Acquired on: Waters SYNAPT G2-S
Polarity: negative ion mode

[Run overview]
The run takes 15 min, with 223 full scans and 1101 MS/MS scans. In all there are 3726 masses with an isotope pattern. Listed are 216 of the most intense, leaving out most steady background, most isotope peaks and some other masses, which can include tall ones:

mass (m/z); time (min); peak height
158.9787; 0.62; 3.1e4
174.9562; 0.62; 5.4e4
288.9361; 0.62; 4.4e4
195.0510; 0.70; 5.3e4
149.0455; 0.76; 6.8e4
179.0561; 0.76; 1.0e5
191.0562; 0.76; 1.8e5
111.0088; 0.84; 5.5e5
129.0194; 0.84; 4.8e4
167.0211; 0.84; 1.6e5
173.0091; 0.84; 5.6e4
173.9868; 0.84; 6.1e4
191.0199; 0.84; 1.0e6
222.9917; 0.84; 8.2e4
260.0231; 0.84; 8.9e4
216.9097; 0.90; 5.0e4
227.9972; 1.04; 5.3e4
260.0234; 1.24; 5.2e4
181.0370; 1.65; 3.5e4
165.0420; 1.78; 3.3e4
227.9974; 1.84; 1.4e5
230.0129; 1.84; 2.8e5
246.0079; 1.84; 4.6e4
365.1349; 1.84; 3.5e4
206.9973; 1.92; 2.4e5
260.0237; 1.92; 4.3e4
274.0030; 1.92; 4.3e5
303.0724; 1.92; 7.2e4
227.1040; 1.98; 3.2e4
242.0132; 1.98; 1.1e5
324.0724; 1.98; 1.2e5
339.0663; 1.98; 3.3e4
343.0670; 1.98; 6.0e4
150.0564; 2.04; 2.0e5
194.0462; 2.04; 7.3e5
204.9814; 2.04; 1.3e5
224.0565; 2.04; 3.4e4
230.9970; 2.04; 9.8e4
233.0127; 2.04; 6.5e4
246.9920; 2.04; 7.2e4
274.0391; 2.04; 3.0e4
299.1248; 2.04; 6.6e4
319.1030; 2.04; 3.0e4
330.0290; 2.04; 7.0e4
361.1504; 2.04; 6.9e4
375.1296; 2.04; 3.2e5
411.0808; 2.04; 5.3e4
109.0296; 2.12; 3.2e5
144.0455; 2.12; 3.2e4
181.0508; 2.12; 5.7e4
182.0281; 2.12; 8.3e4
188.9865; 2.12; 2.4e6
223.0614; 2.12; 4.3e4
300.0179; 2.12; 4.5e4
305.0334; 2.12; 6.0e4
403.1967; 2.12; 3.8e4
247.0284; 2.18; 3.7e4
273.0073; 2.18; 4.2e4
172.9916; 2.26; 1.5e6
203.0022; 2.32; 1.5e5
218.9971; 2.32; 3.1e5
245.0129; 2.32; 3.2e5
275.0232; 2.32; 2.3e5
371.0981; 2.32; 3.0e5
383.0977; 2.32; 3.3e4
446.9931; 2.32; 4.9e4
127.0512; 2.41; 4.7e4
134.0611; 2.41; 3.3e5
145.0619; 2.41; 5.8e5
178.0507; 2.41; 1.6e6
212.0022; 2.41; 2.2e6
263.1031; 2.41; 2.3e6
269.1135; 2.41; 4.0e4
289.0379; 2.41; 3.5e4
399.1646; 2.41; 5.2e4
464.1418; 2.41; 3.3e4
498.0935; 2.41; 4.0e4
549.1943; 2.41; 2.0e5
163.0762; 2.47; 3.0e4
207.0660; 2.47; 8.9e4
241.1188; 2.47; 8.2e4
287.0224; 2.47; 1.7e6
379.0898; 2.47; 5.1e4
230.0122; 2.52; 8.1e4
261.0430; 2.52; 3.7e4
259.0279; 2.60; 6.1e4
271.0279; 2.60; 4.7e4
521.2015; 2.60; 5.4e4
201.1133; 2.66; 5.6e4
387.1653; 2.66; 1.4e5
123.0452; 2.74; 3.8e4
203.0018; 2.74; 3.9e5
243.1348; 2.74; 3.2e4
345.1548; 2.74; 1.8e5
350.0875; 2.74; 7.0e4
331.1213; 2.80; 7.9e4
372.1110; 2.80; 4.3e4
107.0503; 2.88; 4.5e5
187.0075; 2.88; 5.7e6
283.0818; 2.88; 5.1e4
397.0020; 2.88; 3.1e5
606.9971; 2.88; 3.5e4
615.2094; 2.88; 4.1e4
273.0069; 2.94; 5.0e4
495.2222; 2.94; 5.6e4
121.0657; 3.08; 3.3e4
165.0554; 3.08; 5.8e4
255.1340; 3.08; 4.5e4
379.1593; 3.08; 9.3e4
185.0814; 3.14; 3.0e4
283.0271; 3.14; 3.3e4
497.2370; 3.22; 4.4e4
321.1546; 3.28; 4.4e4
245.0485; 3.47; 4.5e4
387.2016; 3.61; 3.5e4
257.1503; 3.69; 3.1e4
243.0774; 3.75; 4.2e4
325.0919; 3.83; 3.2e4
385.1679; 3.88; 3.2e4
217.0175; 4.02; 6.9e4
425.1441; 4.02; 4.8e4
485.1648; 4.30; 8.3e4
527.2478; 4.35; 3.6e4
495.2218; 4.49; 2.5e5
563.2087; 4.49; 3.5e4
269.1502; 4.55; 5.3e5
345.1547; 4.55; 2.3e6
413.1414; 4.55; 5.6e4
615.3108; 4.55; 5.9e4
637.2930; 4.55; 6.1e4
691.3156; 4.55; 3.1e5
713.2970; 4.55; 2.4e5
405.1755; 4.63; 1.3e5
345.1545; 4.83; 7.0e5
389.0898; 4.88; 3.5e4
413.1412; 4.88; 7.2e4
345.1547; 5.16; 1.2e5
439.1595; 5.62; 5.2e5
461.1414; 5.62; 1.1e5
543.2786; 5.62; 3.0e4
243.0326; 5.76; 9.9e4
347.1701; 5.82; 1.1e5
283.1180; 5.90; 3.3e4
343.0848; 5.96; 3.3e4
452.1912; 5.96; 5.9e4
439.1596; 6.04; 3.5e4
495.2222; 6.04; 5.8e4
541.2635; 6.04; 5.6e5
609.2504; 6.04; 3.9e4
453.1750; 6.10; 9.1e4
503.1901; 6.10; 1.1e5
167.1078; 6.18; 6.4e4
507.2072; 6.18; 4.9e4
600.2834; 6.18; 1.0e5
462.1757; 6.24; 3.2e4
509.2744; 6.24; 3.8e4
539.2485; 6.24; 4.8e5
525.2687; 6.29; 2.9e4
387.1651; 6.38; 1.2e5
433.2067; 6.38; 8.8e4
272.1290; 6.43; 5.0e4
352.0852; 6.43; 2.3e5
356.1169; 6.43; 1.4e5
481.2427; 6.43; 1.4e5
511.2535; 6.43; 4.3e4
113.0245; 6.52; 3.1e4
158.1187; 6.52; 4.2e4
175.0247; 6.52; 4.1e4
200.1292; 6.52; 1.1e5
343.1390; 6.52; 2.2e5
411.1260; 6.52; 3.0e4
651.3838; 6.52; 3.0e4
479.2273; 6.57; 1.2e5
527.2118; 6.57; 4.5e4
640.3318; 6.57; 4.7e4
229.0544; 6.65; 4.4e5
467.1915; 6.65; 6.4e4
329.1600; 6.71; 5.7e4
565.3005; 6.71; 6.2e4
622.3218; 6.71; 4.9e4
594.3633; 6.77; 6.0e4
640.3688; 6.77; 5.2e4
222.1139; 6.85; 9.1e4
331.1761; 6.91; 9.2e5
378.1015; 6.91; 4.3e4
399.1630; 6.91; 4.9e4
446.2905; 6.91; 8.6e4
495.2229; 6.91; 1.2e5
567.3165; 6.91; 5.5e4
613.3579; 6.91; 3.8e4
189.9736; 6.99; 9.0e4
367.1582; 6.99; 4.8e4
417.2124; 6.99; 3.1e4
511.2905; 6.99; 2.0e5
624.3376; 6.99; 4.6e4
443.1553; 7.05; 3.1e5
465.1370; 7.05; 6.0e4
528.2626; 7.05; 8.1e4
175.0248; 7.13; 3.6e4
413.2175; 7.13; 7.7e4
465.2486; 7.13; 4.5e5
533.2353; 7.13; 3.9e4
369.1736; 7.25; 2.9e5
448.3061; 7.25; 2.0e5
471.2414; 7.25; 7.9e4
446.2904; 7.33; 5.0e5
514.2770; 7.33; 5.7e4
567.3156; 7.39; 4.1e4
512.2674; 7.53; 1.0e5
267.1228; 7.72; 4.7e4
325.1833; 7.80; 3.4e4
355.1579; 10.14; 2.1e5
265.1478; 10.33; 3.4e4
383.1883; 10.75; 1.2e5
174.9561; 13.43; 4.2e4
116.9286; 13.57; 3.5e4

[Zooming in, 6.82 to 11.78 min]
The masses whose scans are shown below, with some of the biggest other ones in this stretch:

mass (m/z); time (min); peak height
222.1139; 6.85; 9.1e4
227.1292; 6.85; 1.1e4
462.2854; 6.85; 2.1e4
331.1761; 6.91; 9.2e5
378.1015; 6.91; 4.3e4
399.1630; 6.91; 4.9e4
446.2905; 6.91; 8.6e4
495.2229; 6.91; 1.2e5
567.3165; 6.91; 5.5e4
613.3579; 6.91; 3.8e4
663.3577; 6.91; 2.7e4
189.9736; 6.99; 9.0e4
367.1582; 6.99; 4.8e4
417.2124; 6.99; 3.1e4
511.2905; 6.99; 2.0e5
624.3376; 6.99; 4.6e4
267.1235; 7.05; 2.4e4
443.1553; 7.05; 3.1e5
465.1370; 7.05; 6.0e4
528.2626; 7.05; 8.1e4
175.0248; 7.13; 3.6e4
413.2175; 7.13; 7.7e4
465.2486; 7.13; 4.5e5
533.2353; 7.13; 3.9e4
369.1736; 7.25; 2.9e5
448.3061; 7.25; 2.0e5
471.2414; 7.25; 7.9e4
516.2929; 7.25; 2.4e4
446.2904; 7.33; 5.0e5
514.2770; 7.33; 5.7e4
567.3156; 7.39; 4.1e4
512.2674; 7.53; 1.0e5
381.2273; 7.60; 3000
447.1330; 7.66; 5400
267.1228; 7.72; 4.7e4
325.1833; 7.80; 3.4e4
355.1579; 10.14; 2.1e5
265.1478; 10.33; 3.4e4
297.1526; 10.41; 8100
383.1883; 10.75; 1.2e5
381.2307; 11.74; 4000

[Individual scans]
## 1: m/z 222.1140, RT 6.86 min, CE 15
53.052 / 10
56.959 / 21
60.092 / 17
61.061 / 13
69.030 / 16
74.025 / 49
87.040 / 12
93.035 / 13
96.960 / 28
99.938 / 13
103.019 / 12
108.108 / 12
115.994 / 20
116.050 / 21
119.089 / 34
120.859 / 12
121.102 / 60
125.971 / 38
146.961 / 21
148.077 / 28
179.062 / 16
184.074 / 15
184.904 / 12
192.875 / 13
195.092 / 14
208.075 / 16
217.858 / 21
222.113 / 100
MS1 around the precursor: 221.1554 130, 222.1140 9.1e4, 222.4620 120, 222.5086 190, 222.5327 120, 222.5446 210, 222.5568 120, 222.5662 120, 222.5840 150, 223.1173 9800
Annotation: Best ion formula, uncertain: C12H16NO3-. Some main peaks are unassigned, so the spectrum may be mixed.

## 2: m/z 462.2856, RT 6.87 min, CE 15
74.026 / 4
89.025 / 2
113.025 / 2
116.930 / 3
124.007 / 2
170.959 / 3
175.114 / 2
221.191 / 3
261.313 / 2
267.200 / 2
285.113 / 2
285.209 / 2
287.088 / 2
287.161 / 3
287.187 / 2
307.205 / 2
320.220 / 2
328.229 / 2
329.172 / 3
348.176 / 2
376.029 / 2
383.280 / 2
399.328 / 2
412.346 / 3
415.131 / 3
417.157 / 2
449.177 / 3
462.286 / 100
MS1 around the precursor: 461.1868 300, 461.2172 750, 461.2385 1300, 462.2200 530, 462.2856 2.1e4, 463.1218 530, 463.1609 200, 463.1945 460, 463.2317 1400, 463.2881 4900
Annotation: Best ion formula, uncertain: C26H40NO6-.

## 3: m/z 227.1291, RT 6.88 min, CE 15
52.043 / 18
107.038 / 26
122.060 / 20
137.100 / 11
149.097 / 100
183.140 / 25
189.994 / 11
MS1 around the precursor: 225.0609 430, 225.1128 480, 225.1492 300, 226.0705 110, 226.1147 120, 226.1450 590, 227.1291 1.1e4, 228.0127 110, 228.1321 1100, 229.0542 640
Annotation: Best ion formula, uncertain: C12H19O4-. (p = 0.82).
Peak formulas, by exact mass:
- 149.097 C10H13O- loss of C2H6O3
- 183.140 C11H19O2- loss of CO2

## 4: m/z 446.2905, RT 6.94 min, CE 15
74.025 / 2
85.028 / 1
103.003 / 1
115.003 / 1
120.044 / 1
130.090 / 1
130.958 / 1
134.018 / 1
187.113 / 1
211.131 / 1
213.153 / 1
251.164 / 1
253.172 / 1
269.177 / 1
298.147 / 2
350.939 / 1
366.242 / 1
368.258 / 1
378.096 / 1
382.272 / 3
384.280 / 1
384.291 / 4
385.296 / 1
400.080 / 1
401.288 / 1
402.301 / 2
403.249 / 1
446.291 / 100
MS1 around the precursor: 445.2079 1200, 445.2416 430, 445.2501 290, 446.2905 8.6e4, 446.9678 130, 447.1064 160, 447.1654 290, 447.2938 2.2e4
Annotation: Best ion formula, uncertain: C26H40NO5-. (p = 0.81).
Peak formulas, by exact mass:
- 74.025 C2H4NO2-
- 103.003 C3H3O4-
- 115.003 C4H3O4-
- 187.113 C13H15O-
- 251.164 C15H23O3-
- 269.177 C15H25O4-
- 368.258 C24H34NO2- loss of C2H6O3
- 384.291 C25H38NO2- loss of CH2O3
- 402.301 C25H40NO3- loss of CO2
- 403.249 C24H35O5- loss of C2H5N
- 446.291 C26H40NO5- precursor

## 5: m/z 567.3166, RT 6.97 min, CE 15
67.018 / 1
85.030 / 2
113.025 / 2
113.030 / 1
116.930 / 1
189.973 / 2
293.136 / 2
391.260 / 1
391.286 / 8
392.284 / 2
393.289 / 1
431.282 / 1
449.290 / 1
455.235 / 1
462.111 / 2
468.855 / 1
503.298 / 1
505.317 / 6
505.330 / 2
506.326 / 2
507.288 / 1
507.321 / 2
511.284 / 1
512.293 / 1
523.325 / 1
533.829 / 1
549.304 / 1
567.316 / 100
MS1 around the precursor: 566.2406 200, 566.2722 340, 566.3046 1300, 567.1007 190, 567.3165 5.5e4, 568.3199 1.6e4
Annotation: Best ion formula, uncertain: C30H47O10-. (p = 0.57).
Ranked candidates for C30H48O10 [M-H]-:
- hyodeoxycholate 6-O-(beta-glucuronate), CC(CCC(=O)O)C1CCC2C3CC(OC4OC(C(=O)O)C(O)C(O)C4O)C4CC(O)CCC4(C)C3CCC12C (0.13)
- chenodeoxycholoyl-24-O-(beta-glucuronate), CC(CCC(=O)OC1OC(C(=O)O)C(O)C(O)C1O)C1CCC2C3C(O)CC4CC(O)CCC4(C)C3CCC12C (0.07)
- deoxycholoyl-24-O-(beta-glucuronate), CC(CCC(=O)OC1OC(C(=O)O)C(O)C(O)C1O)C1CCC2C3CCC4CC(O)CCC4(C)C3CC(O)C12C (0.06)
- CC(CCC(=O)O)C1CCC2C3C(O)CC4CC(OC5OC(C(=O)O)C(O)C(O)C5O)CCC4(C)C3CCC12C (0.05)
- deoxycholic acid 3-glucuronide, CC(CCC(=O)O)C1CCC2C3CCC4CC(OC5OC(C(=O)O)C(O)C(O)C5O)CCC4(C)C3CC(O)C12C (0.04)
- other (0.65)
Peak formulas, by exact mass:
- 67.018 C4H3O-
- 85.030 C4H5O2-
- 113.025 C5H5O3-
- 293.136 C23H17-
- 391.286 C24H39O4-
- 431.282 C26H39O5-
- 449.290 C26H41O6-
- 503.298 C29H43O7- loss of CH2O2 + H2O
- 505.317 C29H45O7- loss of CH2O3
- 523.325 C29H47O8- loss of CO2
- 549.304 C30H45O9- loss of H2O
- 567.316 C30H47O10- precursor

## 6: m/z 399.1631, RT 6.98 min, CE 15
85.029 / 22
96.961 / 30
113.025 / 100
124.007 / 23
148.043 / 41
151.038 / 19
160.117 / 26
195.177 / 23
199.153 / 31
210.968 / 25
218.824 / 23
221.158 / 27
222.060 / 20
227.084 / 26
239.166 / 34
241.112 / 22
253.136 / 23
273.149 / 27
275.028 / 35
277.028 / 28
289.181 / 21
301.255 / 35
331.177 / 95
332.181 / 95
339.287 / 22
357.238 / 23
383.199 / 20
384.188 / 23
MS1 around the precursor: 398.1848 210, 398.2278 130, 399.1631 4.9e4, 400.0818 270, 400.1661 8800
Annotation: The ion is C17H28NaO9-. Another ion of the same compound would help confirm this.

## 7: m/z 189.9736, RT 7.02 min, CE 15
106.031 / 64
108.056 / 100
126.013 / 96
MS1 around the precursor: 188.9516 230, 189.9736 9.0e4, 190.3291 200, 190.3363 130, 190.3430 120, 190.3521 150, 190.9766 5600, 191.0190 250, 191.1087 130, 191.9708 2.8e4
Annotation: C6H5ClNO2S-; most likely C6H6ClNO2S as [M-H]-. No structure assigned. (p = 0.93). Class: Benzene and substituted derivatives. This scan alone may not settle the call.
Ranked candidates for C6H6ClNO2S [M-H]-:
- 4-Chlorobenzenesulfonamide, NS(=O)(=O)c1ccc(Cl)cc1 (0.15)
- other (0.85)
Peak formulas, by exact mass:
- 106.031 C6H4NO- loss of HClOS
- 126.013 C6H5ClN- loss of O2S

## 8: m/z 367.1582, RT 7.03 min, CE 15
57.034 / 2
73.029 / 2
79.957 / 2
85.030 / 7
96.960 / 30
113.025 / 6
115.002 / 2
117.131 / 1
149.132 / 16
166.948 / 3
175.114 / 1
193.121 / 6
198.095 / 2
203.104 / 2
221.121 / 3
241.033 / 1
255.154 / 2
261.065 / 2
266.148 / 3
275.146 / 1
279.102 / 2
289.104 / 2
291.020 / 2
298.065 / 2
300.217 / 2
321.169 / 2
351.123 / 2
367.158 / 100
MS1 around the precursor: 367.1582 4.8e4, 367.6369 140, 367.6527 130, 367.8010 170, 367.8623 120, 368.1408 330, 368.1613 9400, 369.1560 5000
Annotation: Tentatively dehydroepiandrosterone sulfate, CC12CCC3C(CC=C4CC(OS(=O)(=O)O)CCC43C)C1CCC2=O (C19H28O5S, [M-H]-). (p = 0.56).
Ranked candidates for C19H28O5S [M-H]-:
- dehydroepiandrosterone sulfate, CC12CCC3C(CC=C4CC(OS(=O)(=O)O)CCC43C)C1CCC2=O (0.56)
- CC1CC2C(CC=C3CC(OS(=O)(=O)O)CCC32C)C2CCC(=O)C12 (0.12)
- CC12CCCCC1=CCC1C2CCC2(COS(=O)(=O)O)C(=O)CCC12 (0.03)
- other (0.29)
Peak formulas, by exact mass:
- 57.034 C3H5O-
- 73.029 C3H5O2-
- 85.030 C4H5O2-
- 96.960 HO4S-
- 113.025 C5H5O3-
- 115.002 C4H3O4-
- 149.132 C11H17-
- 175.114 C12H15O-
- 221.121 C10H21O3S-
- 275.146 C17H23OS- loss of C2H4O4
- 321.169 C18H25O5- loss of CH2S
- 367.158 C19H27O5S- precursor

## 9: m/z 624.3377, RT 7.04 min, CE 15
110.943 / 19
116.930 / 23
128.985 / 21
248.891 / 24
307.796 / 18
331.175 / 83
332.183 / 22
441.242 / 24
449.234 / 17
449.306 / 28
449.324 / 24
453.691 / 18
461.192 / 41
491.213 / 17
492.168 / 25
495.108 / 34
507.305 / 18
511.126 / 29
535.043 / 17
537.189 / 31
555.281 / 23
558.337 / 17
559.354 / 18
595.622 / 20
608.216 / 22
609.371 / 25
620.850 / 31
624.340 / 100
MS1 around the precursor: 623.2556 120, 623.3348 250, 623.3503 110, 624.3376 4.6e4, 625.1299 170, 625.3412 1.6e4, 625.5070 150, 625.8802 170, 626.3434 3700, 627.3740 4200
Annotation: Unassigned.

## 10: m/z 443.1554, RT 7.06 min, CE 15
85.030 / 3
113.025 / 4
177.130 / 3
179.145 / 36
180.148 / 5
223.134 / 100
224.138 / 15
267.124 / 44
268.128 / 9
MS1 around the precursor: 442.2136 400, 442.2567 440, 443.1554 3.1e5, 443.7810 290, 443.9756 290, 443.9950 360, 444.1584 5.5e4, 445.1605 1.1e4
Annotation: Best ion formula, uncertain: C20H27O11-. (p = 0.59).
Ranked candidates for C20H28O11 [M-H]-:
- CC12CCC(C(=O)OC3OC(C(=O)O)C(O)C(O)C3O)C(CCC(=O)O)C1CCC2=O (0.38)
- other (0.62)
Peak formulas, by exact mass:
- 113.025 C5H5O3-
- 179.145 C12H19O-
- 223.134 C13H19O3-
- 267.124 C14H19O5-

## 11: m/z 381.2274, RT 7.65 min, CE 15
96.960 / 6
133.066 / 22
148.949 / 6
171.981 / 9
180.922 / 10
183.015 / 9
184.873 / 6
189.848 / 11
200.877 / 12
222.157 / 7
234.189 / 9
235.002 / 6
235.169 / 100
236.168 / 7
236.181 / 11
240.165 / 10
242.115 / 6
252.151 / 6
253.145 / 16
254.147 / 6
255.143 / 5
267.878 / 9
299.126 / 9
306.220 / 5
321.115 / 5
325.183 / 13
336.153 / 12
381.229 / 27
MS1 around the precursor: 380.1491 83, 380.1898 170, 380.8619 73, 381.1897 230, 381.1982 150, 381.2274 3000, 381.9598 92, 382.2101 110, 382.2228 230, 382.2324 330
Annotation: Best ion formula, uncertain: C21H33O6-. (p = 0.57).
Peak formulas, by exact mass:
- 133.066 C9H9O-
- 235.169 C15H23O2-
- 253.145 C14H21O4-
- 381.229 C21H33O6- precursor

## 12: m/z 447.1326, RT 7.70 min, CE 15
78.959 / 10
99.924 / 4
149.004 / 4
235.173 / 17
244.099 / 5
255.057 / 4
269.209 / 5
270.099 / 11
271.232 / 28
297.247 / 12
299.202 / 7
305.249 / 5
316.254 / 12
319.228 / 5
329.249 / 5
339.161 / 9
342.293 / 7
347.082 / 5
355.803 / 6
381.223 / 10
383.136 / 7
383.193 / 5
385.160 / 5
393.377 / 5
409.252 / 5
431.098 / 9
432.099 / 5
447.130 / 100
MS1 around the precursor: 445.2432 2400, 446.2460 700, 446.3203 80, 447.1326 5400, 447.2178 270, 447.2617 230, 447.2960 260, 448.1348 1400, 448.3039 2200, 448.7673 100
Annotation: No confident match or formula.

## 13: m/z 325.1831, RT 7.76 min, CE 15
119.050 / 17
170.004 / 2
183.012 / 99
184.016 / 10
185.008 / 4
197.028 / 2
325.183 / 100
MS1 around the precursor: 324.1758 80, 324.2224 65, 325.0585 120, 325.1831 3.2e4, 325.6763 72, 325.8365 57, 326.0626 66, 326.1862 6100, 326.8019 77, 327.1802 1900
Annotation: C18H29O3S-; most likely C18H30O3S as [M-H]-. No structure assigned. (p = 1.00). Class: Benzene and substituted derivatives.
Ranked candidates for C18H30O3S [M-H]-:
- 4-dodecan-6-ylbenzenesulfonic acid, CCCCCCC(CCCCC)c1ccc(S(=O)(=O)O)cc1 (0.24)
- 4-dodecan-3-ylbenzenesulfonic acid, CCCCCCCCCC(CC)c1ccc(S(=O)(=O)O)cc1 (0.13)
- 4-dodecan-5-ylbenzenesulfonic acid, CCCCCCCC(CCCC)c1ccc(S(=O)(=O)O)cc1 (0.11)
- Dodecylbenzenesulfonic acid, CCCCCCCCCCCCc1ccc(S(=O)(=O)O)cc1 (0.05)
- 4-dodecan-4-ylbenzenesulfonic acid, CCCCCCCCC(CCC)c1ccc(S(=O)(=O)O)cc1 (0.04)
- other (0.43)
Peak formulas, by exact mass:
- 119.050 C8H7O-
- 183.012 C8H7O3S-
- 325.183 C18H29O3S- precursor

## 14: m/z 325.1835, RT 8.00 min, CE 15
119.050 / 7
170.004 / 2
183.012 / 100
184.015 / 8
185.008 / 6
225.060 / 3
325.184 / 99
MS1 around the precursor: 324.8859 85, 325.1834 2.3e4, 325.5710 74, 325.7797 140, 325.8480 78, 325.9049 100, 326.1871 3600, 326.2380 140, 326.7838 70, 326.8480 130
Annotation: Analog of C11-LAS (CCCCCCC(CCCC)c1ccc(S(=O)(=O)O)cc1); mass difference +14.0157, +CH2. Ion C18H29O3S-, neutral C18H30O3S. The formula is firmer than the structure.
Peak formulas, by exact mass:
- 119.050 C8H7O-
- 183.012 C8H7O3S-
- 325.184 C18H29O3S- precursor

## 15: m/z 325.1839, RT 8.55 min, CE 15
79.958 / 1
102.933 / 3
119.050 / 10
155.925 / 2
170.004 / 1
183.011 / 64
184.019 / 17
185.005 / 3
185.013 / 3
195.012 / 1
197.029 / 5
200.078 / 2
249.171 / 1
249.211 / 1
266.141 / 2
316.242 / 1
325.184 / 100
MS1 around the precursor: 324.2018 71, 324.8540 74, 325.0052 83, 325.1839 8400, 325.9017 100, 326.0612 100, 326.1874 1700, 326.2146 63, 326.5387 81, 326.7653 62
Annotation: C18H29O3S-; most likely C18H30O3S as [M-H]-. No structure assigned. (p = 0.96). Class: Benzene and substituted derivatives.
Ranked candidates for C18H30O3S [M-H]-:
- 4-dodecan-6-ylbenzenesulfonic acid, CCCCCCC(CCCCC)c1ccc(S(=O)(=O)O)cc1 (0.24)
- 4-dodecan-3-ylbenzenesulfonic acid, CCCCCCCCCC(CC)c1ccc(S(=O)(=O)O)cc1 (0.13)
- 4-dodecan-5-ylbenzenesulfonic acid, CCCCCCCC(CCCC)c1ccc(S(=O)(=O)O)cc1 (0.11)
- Dodecylbenzenesulfonic acid, CCCCCCCCCCCCc1ccc(S(=O)(=O)O)cc1 (0.05)
- 4-dodecan-4-ylbenzenesulfonic acid, CCCCCCCCC(CCC)c1ccc(S(=O)(=O)O)cc1 (0.04)
- other (0.43)
Peak formulas, by exact mass:
- 119.050 C8H7O-
- 183.011 C8H7O3S-
- 197.029 C9H9O3S-
- 325.184 C18H29O3S- precursor

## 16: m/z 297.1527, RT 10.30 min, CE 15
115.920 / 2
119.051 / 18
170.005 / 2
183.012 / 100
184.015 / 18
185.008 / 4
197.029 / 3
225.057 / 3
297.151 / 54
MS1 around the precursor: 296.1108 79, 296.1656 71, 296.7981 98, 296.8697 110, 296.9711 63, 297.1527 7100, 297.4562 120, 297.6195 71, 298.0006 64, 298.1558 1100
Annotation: C16H25O3S-; most likely C16H26O3S as [M-H]-. No structure assigned. (p = 0.97). Class: Benzene and substituted derivatives.
Ranked candidates for C16H26O3S [M-H]-:
- 4-decan-3-ylbenzenesulfonic acid, CCCCCCCC(CC)c1ccc(S(=O)(=O)O)cc1 (0.18)
- 4-decan-2-ylbenzenesulfonic acid, CCCCCCCCC(C)c1ccc(S(=O)(=O)O)cc1 (0.07)
- 4-decylbenzenesulfonic acid, CCCCCCCCCCc1ccc(S(=O)(=O)O)cc1 (0.05)
- 4-decan-5-ylbenzenesulfonic acid, CCCCCC(CCCC)c1ccc(S(=O)(=O)O)cc1 (0.04)
- C10-LAS, CCCCCCC(CCC)c1ccc(S(=O)(=O)O)cc1 (0.04)
- other (0.62)
Peak formulas, by exact mass:
- 119.051 C8H7O-
- 183.012 C8H7O3S-
- 297.151 C16H25O3S- precursor

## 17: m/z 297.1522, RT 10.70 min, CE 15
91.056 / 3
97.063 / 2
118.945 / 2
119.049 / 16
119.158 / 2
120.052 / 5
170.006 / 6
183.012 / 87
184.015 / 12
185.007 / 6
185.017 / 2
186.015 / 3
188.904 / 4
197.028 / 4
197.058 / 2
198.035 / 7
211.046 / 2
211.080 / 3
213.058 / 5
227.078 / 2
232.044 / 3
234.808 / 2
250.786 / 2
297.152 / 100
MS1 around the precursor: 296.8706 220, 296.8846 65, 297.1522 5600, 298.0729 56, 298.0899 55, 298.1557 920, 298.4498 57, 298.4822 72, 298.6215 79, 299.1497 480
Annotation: C16H25O3S-; most likely C16H26O3S as [M-H]-. No structure assigned. (p = 0.94). Class: Benzene and substituted derivatives.
Ranked candidates for C16H26O3S [M-H]-:
- 4-decan-3-ylbenzenesulfonic acid, CCCCCCCC(CC)c1ccc(S(=O)(=O)O)cc1 (0.18)
- 4-decan-2-ylbenzenesulfonic acid, CCCCCCCCC(C)c1ccc(S(=O)(=O)O)cc1 (0.07)
- 4-decylbenzenesulfonic acid, CCCCCCCCCCc1ccc(S(=O)(=O)O)cc1 (0.05)
- 4-decan-5-ylbenzenesulfonic acid, CCCCCC(CCCC)c1ccc(S(=O)(=O)O)cc1 (0.04)
- C10-LAS, CCCCCCC(CCC)c1ccc(S(=O)(=O)O)cc1 (0.04)
- other (0.62)
Peak formulas, by exact mass:
- 119.049 C8H7O-
- 183.012 C8H7O3S-
- 197.028 C9H9O3S-
- 213.058 C10H13O3S- loss of C6H12
- 297.152 C16H25O3S- precursor

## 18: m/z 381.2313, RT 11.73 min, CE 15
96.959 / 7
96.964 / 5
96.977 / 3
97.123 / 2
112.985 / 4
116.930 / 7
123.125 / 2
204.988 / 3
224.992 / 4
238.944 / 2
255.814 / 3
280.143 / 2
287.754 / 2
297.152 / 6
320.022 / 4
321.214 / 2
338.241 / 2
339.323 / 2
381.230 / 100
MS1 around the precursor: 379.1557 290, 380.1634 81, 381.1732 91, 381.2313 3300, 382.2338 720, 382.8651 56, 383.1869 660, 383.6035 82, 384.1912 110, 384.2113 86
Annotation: Best ion formula, uncertain: C18H37O6S-. This spectrum alone may not be enough to confirm it.

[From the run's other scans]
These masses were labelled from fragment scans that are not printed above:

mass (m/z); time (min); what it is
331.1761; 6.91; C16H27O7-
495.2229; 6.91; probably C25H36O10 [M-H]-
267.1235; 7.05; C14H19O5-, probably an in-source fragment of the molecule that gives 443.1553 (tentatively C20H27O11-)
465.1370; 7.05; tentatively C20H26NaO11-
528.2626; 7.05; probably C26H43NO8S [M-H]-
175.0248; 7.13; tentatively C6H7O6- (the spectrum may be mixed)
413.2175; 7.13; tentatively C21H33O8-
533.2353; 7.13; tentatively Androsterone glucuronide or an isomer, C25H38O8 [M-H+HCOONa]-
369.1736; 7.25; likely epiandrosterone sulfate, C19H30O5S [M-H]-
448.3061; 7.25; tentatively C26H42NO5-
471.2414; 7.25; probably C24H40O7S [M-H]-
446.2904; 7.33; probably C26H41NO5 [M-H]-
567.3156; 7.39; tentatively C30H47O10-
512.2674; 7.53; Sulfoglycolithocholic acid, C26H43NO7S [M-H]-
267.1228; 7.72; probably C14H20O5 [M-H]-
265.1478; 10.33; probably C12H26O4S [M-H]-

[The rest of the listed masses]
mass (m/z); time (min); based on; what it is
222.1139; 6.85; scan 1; tentatively C12H16NO3- (the spectrum may be mixed)
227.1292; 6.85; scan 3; tentatively C12H19O4-
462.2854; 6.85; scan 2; tentatively C26H40NO6-
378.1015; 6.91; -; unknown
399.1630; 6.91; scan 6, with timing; probably [M-H+HCOONa]- of the molecule that gives 331.1761 (C16H28O7)
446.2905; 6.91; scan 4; tentatively C26H40NO5-
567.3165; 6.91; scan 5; tentatively C30H47O10-
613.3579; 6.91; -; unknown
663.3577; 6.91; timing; probably [2M-H]- of the molecule that gives 331.1761 (C16H28O7)
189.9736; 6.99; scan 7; probably C6H6ClNO2S [M-H]-
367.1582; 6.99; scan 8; tentatively dehydroepiandrosterone sulfate, C19H28O5S [M-H]-
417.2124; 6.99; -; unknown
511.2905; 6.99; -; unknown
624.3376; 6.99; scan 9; unknown
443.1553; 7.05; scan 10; tentatively C20H27O11-
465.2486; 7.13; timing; probably [M-H]- of the molecule that gives 533.2353 (tentatively Androsterone glucuronide or an isomer)
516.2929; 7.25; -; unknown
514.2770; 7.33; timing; probably [M-H+HCOONa]- of the molecule that gives 446.2904 (C26H41NO5)
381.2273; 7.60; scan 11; tentatively C21H33O6-
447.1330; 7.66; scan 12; unknown
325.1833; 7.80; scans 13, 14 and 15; probably C18H30O3S [M-H]-
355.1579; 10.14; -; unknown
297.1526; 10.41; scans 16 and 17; probably C16H26O3S [M-H]-
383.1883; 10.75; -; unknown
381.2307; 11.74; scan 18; tentatively C18H37O6S-

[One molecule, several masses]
- At 6.91 min, 3 masses probably come from one molecule, C16H28O7: 331.1761 [M-H]-, 399.1630 [M-H+HCOONa]- and 663.3577 [2M-H]-.
- At 7.13 min, 2 masses probably come from one molecule, tentatively Androsterone glucuronide or an isomer (C25H38O8): 533.2353 [M-H+HCOONa]- and 465.2486 [M-H]-.
- At 7.33 min, 2 masses probably come from one molecule, C26H41NO5: 446.2904 [M-H]- and 514.2770 [M-H+HCOONa]-.